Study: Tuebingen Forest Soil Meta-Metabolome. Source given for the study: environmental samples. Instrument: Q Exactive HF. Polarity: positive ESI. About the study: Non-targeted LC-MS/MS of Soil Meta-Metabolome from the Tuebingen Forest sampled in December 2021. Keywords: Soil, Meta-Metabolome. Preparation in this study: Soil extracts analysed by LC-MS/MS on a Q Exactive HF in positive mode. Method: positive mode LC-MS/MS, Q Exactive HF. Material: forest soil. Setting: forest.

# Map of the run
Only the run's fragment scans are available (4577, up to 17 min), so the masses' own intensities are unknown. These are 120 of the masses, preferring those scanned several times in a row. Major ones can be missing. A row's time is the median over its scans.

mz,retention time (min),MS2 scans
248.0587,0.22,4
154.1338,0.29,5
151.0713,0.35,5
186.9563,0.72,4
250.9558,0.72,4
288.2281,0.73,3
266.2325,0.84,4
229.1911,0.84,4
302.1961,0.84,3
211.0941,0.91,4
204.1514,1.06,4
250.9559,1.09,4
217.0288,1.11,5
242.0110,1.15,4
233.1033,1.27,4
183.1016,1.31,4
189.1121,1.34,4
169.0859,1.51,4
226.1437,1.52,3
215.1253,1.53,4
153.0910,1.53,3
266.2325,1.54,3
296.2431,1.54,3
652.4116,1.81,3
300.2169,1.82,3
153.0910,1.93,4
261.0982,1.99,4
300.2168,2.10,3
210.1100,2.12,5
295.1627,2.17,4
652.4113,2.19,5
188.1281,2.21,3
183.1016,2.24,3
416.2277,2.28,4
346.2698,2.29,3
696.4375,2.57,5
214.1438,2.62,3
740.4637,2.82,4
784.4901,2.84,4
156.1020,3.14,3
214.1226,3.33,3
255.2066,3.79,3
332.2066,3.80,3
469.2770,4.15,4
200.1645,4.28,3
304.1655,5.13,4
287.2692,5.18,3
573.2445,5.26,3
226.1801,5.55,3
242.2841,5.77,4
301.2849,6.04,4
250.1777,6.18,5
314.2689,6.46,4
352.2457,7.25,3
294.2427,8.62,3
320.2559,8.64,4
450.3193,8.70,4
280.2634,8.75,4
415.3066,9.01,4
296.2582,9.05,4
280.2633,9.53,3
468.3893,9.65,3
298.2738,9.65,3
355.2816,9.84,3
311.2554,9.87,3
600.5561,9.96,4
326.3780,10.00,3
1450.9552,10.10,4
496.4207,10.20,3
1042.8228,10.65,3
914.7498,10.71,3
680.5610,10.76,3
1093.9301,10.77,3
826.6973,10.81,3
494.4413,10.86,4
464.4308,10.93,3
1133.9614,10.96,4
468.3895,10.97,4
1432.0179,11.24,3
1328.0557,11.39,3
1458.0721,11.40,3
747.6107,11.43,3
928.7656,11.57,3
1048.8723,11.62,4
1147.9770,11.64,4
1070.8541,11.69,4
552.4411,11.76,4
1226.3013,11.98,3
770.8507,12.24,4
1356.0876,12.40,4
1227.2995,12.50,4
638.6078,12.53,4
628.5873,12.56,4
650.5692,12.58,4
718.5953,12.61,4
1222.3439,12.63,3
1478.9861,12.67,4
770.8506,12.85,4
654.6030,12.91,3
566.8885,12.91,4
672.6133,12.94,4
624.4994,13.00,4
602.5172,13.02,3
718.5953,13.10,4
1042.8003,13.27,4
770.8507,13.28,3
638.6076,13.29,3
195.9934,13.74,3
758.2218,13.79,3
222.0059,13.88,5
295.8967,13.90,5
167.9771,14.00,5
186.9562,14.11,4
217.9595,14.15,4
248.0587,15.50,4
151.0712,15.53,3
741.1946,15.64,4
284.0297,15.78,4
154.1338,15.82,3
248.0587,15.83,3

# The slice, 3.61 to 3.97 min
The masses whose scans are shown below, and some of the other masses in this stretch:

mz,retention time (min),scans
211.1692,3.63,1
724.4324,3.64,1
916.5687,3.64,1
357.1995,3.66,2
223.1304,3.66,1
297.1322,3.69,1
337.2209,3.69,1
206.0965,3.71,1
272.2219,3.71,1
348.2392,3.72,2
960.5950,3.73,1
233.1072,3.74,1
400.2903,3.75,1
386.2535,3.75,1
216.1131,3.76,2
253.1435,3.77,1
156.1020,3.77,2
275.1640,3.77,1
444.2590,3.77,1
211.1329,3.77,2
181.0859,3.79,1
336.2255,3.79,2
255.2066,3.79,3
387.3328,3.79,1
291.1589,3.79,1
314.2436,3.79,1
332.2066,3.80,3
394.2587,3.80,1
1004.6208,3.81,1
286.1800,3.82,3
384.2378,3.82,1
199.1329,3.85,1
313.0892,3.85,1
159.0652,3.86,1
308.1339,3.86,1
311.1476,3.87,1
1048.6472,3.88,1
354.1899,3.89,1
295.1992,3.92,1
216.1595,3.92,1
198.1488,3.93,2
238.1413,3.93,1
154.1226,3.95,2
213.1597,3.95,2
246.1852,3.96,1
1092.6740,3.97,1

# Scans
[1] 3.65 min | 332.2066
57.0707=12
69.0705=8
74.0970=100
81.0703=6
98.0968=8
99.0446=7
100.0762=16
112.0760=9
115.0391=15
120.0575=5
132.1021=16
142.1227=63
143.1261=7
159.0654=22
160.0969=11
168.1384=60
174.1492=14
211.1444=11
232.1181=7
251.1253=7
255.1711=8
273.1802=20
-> Ion C16H30NO6+, likely [M+H]+ of C16H29NO6; structure open. Estimated probability 0.77.
Fragment ions:
  m/z 57.0707 C4H9+
  m/z 69.0705 C5H9+
  m/z 74.0970 C4H12N+
  m/z 81.0703 C6H9+
  m/z 98.0968 C6H12N+
  m/z 99.0446 C5H7O2+
  m/z 100.0762 C5H10NO+
  m/z 112.0760 C6H10NO+
  m/z 115.0391 C5H7O3+
  m/z 132.1021 C6H14NO2+
  m/z 142.1227 C8H16NO+
  m/z 159.0654 C7H11O4+
  m/z 160.0969 C7H14NO3+
  m/z 168.1384 C10H18NO+
  m/z 174.1492 C9H20NO2+
  m/z 232.1181 C10H18NO5+

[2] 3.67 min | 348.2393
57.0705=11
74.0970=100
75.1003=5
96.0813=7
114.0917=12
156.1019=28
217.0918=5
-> Low-mass fragments fit 114.0917 C6H12NO+, 96.0813 C6H10N+, 74.0970 C4H12N+, 57.0705 C4H9+. Formula: undetermined. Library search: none.

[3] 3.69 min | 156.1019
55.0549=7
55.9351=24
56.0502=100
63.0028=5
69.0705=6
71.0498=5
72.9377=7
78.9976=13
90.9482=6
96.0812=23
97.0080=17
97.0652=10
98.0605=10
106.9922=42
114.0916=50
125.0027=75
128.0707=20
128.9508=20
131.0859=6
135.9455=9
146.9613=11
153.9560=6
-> Ion C8H14NO2+, likely [M+H]+ of C8H13NO2; structure open. Estimated probability 0.85.
Fragment ions:
  m/z 55.0549 C4H7+
  m/z 56.0502 C3H6N+
  m/z 69.0705 C5H9+ (loss of C3H5NO2)
  m/z 71.0498 C4H7O+ (loss of C4H7NO)
  m/z 96.0812 C6H10N+ (loss of C2H4O2)
  m/z 97.0652 C6H9O+ (loss of C2H5NO)
  m/z 98.0605 C5H8NO+ (loss of C3H6O)
  m/z 114.0916 C6H12NO+ (loss of C2H2O)
  m/z 128.0707 C6H10NO2+ (loss of C2H4)

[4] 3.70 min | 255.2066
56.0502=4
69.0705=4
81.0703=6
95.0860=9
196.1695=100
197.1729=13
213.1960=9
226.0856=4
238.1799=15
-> The ion is C14H27N2O2+. Estimated probability 0.96.
Fragment ions:
  m/z 56.0502 C3H6N+
  m/z 69.0705 C5H9+
  m/z 81.0703 C6H9+
  m/z 95.0860 C7H11+
  m/z 196.1695 C12H22NO+ (loss of C2H5NO)
  m/z 213.1960 C12H25N2O+ (loss of C2H2O)

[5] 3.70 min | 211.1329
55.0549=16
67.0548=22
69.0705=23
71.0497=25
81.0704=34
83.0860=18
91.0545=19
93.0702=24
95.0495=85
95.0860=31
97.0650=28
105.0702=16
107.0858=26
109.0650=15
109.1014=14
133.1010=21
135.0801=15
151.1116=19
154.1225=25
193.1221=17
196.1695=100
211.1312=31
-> Ion C12H19O3+, likely [M+H]+ of C12H18O3; structure open. Estimated probability 0.94.
Candidates for C12H18O3 [M+H]+, with the chance of each:
  Jasmonic acid, CCC=CCC1C(=O)CCC1CC(=O)O (0.12)
  other (0.88)
Fragment ions:
  m/z 55.0549 C4H7+
  m/z 67.0548 C5H7+
  m/z 69.0705 C5H9+
  m/z 71.0497 C4H7O+
  m/z 81.0704 C6H9+
  m/z 83.0860 C6H11+
  m/z 91.0545 C7H7+
  m/z 93.0702 C7H9+
  m/z 95.0495 C6H7O+
  m/z 95.0860 C7H11+
  m/z 97.0650 C6H9O+
  m/z 105.0702 C8H9+
  m/z 107.0858 C8H11+
  m/z 109.0650 C7H9O+
  m/z 109.1014 C8H13+
  m/z 133.1010 C10H13+ (loss of C2H6O3)
  m/z 135.0801 C9H11O+ (loss of C3H8O2)
  m/z 151.1116 C10H15O+ (loss of C2H4O2)
  m/z 193.1221 C12H17O2+ (loss of H2O)
  m/z 211.1312 precursor

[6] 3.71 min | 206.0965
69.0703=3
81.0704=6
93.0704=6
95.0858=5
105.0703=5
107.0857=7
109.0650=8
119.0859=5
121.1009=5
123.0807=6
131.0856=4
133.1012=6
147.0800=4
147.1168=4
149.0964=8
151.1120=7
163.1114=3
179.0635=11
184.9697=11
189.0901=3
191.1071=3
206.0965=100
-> Low-mass fragments fit 105.0703 C8H9+, 95.0858 C7H11+, 81.0704 C6H9+, 69.0703 C5H9+. Formula: undetermined. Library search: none.

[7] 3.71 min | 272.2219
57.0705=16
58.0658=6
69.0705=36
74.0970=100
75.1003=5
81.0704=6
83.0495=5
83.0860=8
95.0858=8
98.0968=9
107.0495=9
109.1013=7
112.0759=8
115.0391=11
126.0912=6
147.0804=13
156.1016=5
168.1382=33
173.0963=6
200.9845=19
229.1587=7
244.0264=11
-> The ion is C15H30NO3+. Estimated probability 0.97.
Fragment ions:
  m/z 57.0705 C4H9+
  m/z 58.0658 C3H8N+
  m/z 69.0705 C5H9+
  m/z 74.0970 C4H12N+
  m/z 81.0704 C6H9+
  m/z 83.0495 C5H7O+
  m/z 83.0860 C6H11+
  m/z 95.0858 C7H11+
  m/z 98.0968 C6H12N+
  m/z 107.0495 C7H7O+
  m/z 109.1013 C8H13+
  m/z 112.0759 C6H10NO+
  m/z 115.0391 C5H7O3+
  m/z 126.0912 C7H12NO+
  m/z 147.0804 C10H11O+
  m/z 156.1016 C8H14NO2+
  m/z 168.1382 C10H18NO+

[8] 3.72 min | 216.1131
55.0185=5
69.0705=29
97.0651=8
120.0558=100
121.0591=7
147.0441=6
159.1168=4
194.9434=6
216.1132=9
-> Ion C12H14N3O+, likely [M+H]+ of C12H13N3O; structure open. Estimated probability 0.98.
Fragment ions:
  m/z 55.0185 C3H3O+
  m/z 69.0705 C5H9+
  m/z 97.0651 C6H9O+
  m/z 120.0558 C6H6N3+ (loss of C6H8O)
  m/z 216.1132 precursor

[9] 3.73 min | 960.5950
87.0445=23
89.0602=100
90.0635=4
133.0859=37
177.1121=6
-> [M+NH4]+ of C42H86O22, probably OCCOCCOCCOCCOCCOCCOCCOCCOCCOCCOCCOCCOCCOCCOCCOCCOCCOCCOCCOCCOCCO. Estimated probability 0.77. Class: Organooxygen compounds.
Candidates for C42H86O22 [M+NH4]+, with the chance of each:
  OCCOCCOCCOCCOCCOCCOCCOCCOCCOCCOCCOCCOCCOCCOCCOCCOCCOCCOCCOCCOCCO (0.77)
  other (0.23)
Fragment ions:
  m/z 87.0445 C4H7O2+
  m/z 89.0602 C4H9O2+ from *CCOCCO
  m/z 133.0859 C6H13O3+ from *CCOCCOCCO
  m/z 177.1121 C8H17O4+ from *CCOCCOCCOCCO

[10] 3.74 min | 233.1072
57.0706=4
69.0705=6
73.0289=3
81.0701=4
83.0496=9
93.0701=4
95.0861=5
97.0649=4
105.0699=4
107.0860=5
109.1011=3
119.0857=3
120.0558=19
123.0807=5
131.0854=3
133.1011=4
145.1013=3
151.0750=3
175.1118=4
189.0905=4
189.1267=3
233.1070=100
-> Low-mass fragments fit 123.0807 C8H11O+, 107.0860 C8H11+, 105.0699 C8H9+, 97.0649 C6H9O+, 95.0861 C7H11+, 93.0701 C7H9+, 83.0496 C5H7O+, 81.0701 C6H9+, 73.0289 C3H5O2+, 69.0705 C5H9+. Formula: undetermined. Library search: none.

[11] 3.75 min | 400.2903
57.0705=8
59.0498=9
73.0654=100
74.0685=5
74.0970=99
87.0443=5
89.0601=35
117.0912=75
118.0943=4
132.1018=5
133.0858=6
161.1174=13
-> Low-mass fragments fit 161.1174 C8H17O3+, 117.0912 C6H13O2+, 89.0601 C4H9O2+, 74.0970 C4H12N+, 73.0654 C4H9O+, 57.0705 C4H9+. Formula: undetermined. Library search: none.

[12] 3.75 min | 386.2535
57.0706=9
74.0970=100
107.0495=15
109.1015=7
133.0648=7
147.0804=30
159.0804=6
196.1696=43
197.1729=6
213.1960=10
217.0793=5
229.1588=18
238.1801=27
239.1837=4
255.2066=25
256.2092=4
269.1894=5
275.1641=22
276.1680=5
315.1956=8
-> Ion formula probably C20H36NO6+. Estimated probability 0.79.
Fragment ions:
  m/z 57.0706 C4H9+
  m/z 107.0495 C7H7O+
  m/z 109.1015 C8H13+
  m/z 133.0648 C9H9O+
  m/z 147.0804 C10H11O+
  m/z 159.0804 C11H11O+
  m/z 196.1696 C12H22NO+
  m/z 238.1801 C14H24NO2+
  m/z 275.1641 C17H23O3+
  m/z 315.1956 C20H27O3+

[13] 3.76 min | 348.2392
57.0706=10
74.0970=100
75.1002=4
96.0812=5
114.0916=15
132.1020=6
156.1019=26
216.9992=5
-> Low-mass fragments fit 132.1020 C6H14NO2+, 114.0916 C6H12NO+, 74.0970 C4H12N+. Formula: undetermined. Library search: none.

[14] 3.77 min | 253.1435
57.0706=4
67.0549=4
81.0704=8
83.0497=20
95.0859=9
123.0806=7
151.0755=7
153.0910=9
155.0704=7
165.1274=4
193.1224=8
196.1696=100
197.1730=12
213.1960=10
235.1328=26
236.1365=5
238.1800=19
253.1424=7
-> Ion formula probably C14H21O4+. Much of the strong signal is not assigned to this ion.

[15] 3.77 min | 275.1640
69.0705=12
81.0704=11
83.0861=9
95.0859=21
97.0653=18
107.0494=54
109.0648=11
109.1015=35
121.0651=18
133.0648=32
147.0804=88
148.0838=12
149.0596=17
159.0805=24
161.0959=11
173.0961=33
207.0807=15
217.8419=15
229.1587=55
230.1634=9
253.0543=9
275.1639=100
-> Ion C17H23O3+, likely [M+H]+ of C17H22O3; structure open. Estimated probability 0.94. Class: Prenol lipids.
Candidates for C17H22O3 [M+H]+, with the chance of each:
  Podocarpic acid, CC1(C(=O)O)CCCC2(C)c3cc(O)ccc3CCC12 (0.36)
  13-Hydroxy-8,11,13-podocarpatrien-18-oic acid, CC1(C(=O)O)CCCC2(C)c3ccc(O)cc3CCC12 (0.09)
  CC12CCC(=O)C=C1CCC1C2=CCCC1(C)C(=O)O (0.07)
  other (0.48)
Fragment ions:
  m/z 69.0705 C5H9+
  m/z 81.0704 C6H9+
  m/z 83.0861 C6H11+
  m/z 95.0859 C7H11+
  m/z 97.0653 C6H9O+
  m/z 107.0494 C7H7O+
  m/z 109.0648 C7H9O+
  m/z 109.1015 C8H13+
  m/z 121.0651 C8H9O+
  m/z 133.0648 C9H9O+
  m/z 147.0804 C10H11O+
  m/z 149.0596 C9H9O2+
  m/z 159.0805 C11H11O+
  m/z 161.0959 C11H13O+
  m/z 173.0961 C12H13O+
  m/z 229.1587 C16H21O+ (loss of CH2O2)
  m/z 275.1639 precursor

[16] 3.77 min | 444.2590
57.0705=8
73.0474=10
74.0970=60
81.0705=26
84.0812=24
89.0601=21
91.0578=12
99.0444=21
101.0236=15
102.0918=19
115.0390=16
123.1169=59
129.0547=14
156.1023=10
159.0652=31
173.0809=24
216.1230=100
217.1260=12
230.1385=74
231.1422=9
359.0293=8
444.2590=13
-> Ion formula probably C22H38NO8+. Estimated probability 0.69.
Candidates for C22H37NO8 [M+H]+, with the chance of each:
  CCOC(=O)CCC(=O)OCCN1C(C)(C)CC(OC(=O)CCC(=O)OC)CC1(C)C (in silico) (0.12)
  other (0.88)
Fragment ions:
  m/z 57.0705 C4H9+
  m/z 74.0970 C4H12N+
  m/z 81.0705 C6H9+
  m/z 84.0812 C5H10N+
  m/z 89.0601 C4H9O2+
  m/z 99.0444 C5H7O2+
  m/z 101.0236 C4H5O3+
  m/z 102.0918 C5H12NO+
  m/z 115.0390 C5H7O3+
  m/z 123.1169 C9H15+
  m/z 129.0547 C6H9O3+
  m/z 156.1023 C8H14NO2+
  m/z 159.0652 C7H11O4+
  m/z 173.0809 C8H13O4+
  m/z 216.1230 C10H18NO4+
  m/z 230.1385 C11H20NO4+
  m/z 444.2590 precursor

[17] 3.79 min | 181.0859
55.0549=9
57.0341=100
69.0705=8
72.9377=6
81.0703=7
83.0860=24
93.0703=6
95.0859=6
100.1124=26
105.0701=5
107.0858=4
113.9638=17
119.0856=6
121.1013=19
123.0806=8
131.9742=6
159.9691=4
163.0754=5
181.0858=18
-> Ion C10H13O3+, likely [M+H]+ of C10H12O3; structure open. Estimated probability 0.78.
Fragment ions:
  m/z 55.0549 C4H7+
  m/z 57.0341 C3H5O+
  m/z 69.0705 C5H9+
  m/z 81.0703 C6H9+
  m/z 83.0860 C6H11+ (loss of C4H2O3)
  m/z 93.0703 C7H9+ (loss of C3H4O3)
  m/z 95.0859 C7H11+ (loss of C3H2O3)
  m/z 105.0701 C8H9+ (loss of C2H4O3)
  m/z 107.0858 C8H11+ (loss of C2H2O3)
  m/z 119.0856 C9H11+ (loss of CH2O3)
  m/z 123.0806 C8H11O+ (loss of C2H2O2)
  m/z 163.0754 C10H11O2+ (loss of H2O)
  m/z 181.0858 precursor

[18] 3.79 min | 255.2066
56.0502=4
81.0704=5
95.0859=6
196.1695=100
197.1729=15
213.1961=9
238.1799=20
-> The ion is C14H27N2O2+. Estimated probability 0.96.
Fragment ions:
  m/z 56.0502 C3H6N+
  m/z 81.0704 C6H9+
  m/z 95.0859 C7H11+
  m/z 196.1695 C12H22NO+ (loss of C2H5NO)
  m/z 213.1961 C12H25N2O+ (loss of C2H2O)

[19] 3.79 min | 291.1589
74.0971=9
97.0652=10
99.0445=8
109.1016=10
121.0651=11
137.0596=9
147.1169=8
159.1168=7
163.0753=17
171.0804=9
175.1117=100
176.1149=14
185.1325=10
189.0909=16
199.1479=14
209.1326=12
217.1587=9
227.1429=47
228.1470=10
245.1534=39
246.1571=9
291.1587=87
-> Ion C17H23O4+, likely [M+H]+ of C17H22O4; structure open. Estimated probability 0.94.
Fragment ions:
  m/z 97.0652 C6H9O+
  m/z 99.0445 C5H7O2+
  m/z 109.1016 C8H13+
  m/z 121.0651 C8H9O+
  m/z 137.0596 C8H9O2+
  m/z 147.1169 C11H15+
  m/z 159.1168 C12H15+
  m/z 163.0753 C10H11O2+
  m/z 171.0804 C12H11O+
  m/z 175.1117 C12H15O+
  m/z 185.1325 C14H17+
  m/z 189.0909 C12H13O2+
  m/z 199.1479 C15H19+ (loss of C2H4O4)
  m/z 209.1326 C16H17+
  m/z 217.1587 C15H21O+ (loss of C2H2O3)
  m/z 227.1429 C16H19O+ (loss of CH2O2 + H2O)
  m/z 245.1534 C16H21O2+ (loss of CH2O2)
  m/z 291.1587 precursor

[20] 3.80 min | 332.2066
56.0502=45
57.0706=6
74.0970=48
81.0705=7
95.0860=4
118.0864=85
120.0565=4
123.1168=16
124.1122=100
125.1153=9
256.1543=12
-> Ion C16H30NO6+, likely [M+H]+ of C16H29NO6; structure open. Estimated probability 0.81.
Fragment ions:
  m/z 56.0502 C3H6N+
  m/z 57.0706 C4H9+
  m/z 74.0970 C4H12N+
  m/z 81.0705 C6H9+
  m/z 95.0860 C7H11+
  m/z 118.0864 C5H12NO2+
  m/z 123.1168 C9H15+
  m/z 124.1122 C8H14N+
  m/z 256.1543 C13H22NO4+ (loss of C3H8O2)

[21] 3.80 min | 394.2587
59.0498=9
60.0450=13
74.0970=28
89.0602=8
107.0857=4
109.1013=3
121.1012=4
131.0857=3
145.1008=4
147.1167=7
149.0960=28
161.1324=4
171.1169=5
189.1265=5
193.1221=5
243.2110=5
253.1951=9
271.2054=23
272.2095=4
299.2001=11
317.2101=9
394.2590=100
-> The ion is C22H36NO5+. Estimated probability 1.00. Class: Prenol lipids.
Fragment ions:
  m/z 59.0498 C3H7O+
  m/z 60.0450 C2H6NO+
  m/z 74.0970 C4H12N+
  m/z 107.0857 C8H11+
  m/z 109.1013 C8H13+
  m/z 121.1012 C9H13+
  m/z 131.0857 C10H11+
  m/z 145.1008 C11H13+
  m/z 147.1167 C11H15+
  m/z 149.0960 C10H13O+
  m/z 161.1324 C12H17+
  m/z 171.1169 C13H15+
  m/z 193.1221 C12H17O2+
  m/z 243.2110 C18H27+
  m/z 253.1951 C19H25+
  m/z 394.2590 precursor

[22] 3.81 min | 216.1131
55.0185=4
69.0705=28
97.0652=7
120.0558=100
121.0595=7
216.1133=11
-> Ion C12H14N3O+, likely [M+H]+ of C12H13N3O; structure open. Estimated probability 0.98.
Fragment ions:
  m/z 55.0185 C3H3O+
  m/z 69.0705 C5H9+
  m/z 97.0652 C6H9O+
  m/z 120.0558 C6H6N3+ (loss of C6H8O)
  m/z 216.1133 precursor

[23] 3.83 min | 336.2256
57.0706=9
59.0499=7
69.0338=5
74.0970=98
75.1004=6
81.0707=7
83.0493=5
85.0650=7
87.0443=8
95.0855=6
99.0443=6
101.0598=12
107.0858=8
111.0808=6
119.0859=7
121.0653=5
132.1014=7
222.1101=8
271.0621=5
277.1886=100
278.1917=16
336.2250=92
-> Low-mass fragments fit 121.0653 C8H9O+, 119.0859 C9H11+, 111.0808 C7H11O+, 107.0858 C8H11+, 101.0598 C5H9O2+, 99.0443 C5H7O2+, 95.0855 C7H11+, 87.0443 C4H7O2+, 85.0650 C5H9O+, 74.0970 C4H12N+, 69.0338 C4H5O+. Formula: undetermined. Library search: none.

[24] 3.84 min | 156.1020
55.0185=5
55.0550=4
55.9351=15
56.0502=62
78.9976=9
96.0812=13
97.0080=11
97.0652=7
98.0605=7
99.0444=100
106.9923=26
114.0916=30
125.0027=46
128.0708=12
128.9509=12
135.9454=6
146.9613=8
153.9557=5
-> Ion C8H14NO2+, likely [M+H]+ of C8H13NO2; structure open. Estimated probability 0.84.
Fragment ions:
  m/z 55.0185 C3H3O+
  m/z 55.0550 C4H7+
  m/z 56.0502 C3H6N+
  m/z 96.0812 C6H10N+ (loss of C2H4O2)
  m/z 97.0652 C6H9O+ (loss of C2H5NO)
  m/z 98.0605 C5H8NO+ (loss of C3H6O)
  m/z 99.0444 C5H7O2+ (loss of C3H7N)
  m/z 114.0916 C6H12NO+ (loss of C2H2O)
  m/z 128.0708 C6H10NO2+ (loss of C2H4)

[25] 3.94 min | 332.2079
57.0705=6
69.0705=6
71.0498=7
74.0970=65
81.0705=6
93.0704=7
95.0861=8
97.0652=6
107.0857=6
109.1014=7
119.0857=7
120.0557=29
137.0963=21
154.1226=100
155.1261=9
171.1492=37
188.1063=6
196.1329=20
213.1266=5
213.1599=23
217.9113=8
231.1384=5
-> Ion formula probably C16H30NO6+. This scan alone may not settle the call. Estimated probability 0.69.
Fragment ions:
  m/z 57.0705 C4H9+
  m/z 69.0705 C5H9+
  m/z 71.0498 C4H7O+
  m/z 74.0970 C4H12N+
  m/z 81.0705 C6H9+
  m/z 93.0704 C7H9+
  m/z 95.0861 C7H11+
  m/z 97.0652 C6H9O+
  m/z 107.0857 C8H11+
  m/z 109.1014 C8H13+
  m/z 119.0857 C9H11+
  m/z 137.0963 C9H13O+
  m/z 154.1226 C9H16NO+
  m/z 196.1329 C11H18NO2+
  m/z 231.1384 C15H19O2+

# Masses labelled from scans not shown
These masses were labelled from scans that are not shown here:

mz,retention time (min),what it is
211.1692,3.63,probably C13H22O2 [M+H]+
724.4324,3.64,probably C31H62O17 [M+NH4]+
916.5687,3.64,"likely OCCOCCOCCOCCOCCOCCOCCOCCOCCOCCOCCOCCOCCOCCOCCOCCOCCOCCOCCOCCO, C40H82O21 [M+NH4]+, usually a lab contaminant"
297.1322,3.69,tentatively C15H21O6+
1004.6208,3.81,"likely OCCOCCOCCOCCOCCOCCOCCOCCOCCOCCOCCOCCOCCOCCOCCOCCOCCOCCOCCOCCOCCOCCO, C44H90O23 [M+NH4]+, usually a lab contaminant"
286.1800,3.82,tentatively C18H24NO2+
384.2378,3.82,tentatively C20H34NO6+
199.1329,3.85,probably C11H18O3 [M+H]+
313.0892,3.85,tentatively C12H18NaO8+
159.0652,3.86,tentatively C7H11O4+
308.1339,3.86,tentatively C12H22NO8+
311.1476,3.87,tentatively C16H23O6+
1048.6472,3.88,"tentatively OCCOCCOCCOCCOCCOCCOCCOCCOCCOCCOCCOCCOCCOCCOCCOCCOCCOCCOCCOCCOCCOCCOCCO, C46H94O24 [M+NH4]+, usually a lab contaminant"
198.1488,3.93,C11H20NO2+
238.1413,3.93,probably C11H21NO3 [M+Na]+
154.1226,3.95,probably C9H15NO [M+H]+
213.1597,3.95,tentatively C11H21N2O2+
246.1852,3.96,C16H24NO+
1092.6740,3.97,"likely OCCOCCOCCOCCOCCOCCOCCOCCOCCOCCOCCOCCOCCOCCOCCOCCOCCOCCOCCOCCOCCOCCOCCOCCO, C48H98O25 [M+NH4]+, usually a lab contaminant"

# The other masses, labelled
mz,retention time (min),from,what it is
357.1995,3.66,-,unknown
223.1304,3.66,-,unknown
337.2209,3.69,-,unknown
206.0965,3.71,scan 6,unknown
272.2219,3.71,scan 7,C15H30NO3+
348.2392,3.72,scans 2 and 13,unknown
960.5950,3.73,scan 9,"likely OCCOCCOCCOCCOCCOCCOCCOCCOCCOCCOCCOCCOCCOCCOCCOCCOCCOCCOCCOCCOCCO, C42H86O22 [M+NH4]+, usually a lab contaminant"
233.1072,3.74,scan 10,unknown
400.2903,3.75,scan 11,unknown
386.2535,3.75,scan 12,tentatively C20H36NO6+
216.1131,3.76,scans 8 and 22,probably C12H13N3O [M+H]+
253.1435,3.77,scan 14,tentatively C14H21O4+ (the spectrum may be mixed)
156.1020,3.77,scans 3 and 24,probably C8H13NO2 [M+H]+
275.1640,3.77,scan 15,probably C17H22O3 [M+H]+
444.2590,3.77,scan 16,tentatively C22H38NO8+
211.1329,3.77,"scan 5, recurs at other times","probably C12H18O3 [M+H]+ (perhaps background, or a peak's tail)"
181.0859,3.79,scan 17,probably C10H12O3 [M+H]+
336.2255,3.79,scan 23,unknown
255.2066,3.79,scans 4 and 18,C14H27N2O2+
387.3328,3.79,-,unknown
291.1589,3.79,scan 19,probably C17H22O4 [M+H]+
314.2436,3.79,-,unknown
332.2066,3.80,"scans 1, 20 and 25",probably C16H29NO6 [M+H]+
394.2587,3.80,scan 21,C22H36NO5+
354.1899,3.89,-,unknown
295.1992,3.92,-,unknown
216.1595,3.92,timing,probably [M+NH4]+ of the molecule that gives 199.1329 (C11H18O3)

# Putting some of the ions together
- At 3.85 min, 2 masses probably come from one molecule, C11H18O3: 199.1329 [M+H]+ and 216.1595 [M+NH4]+.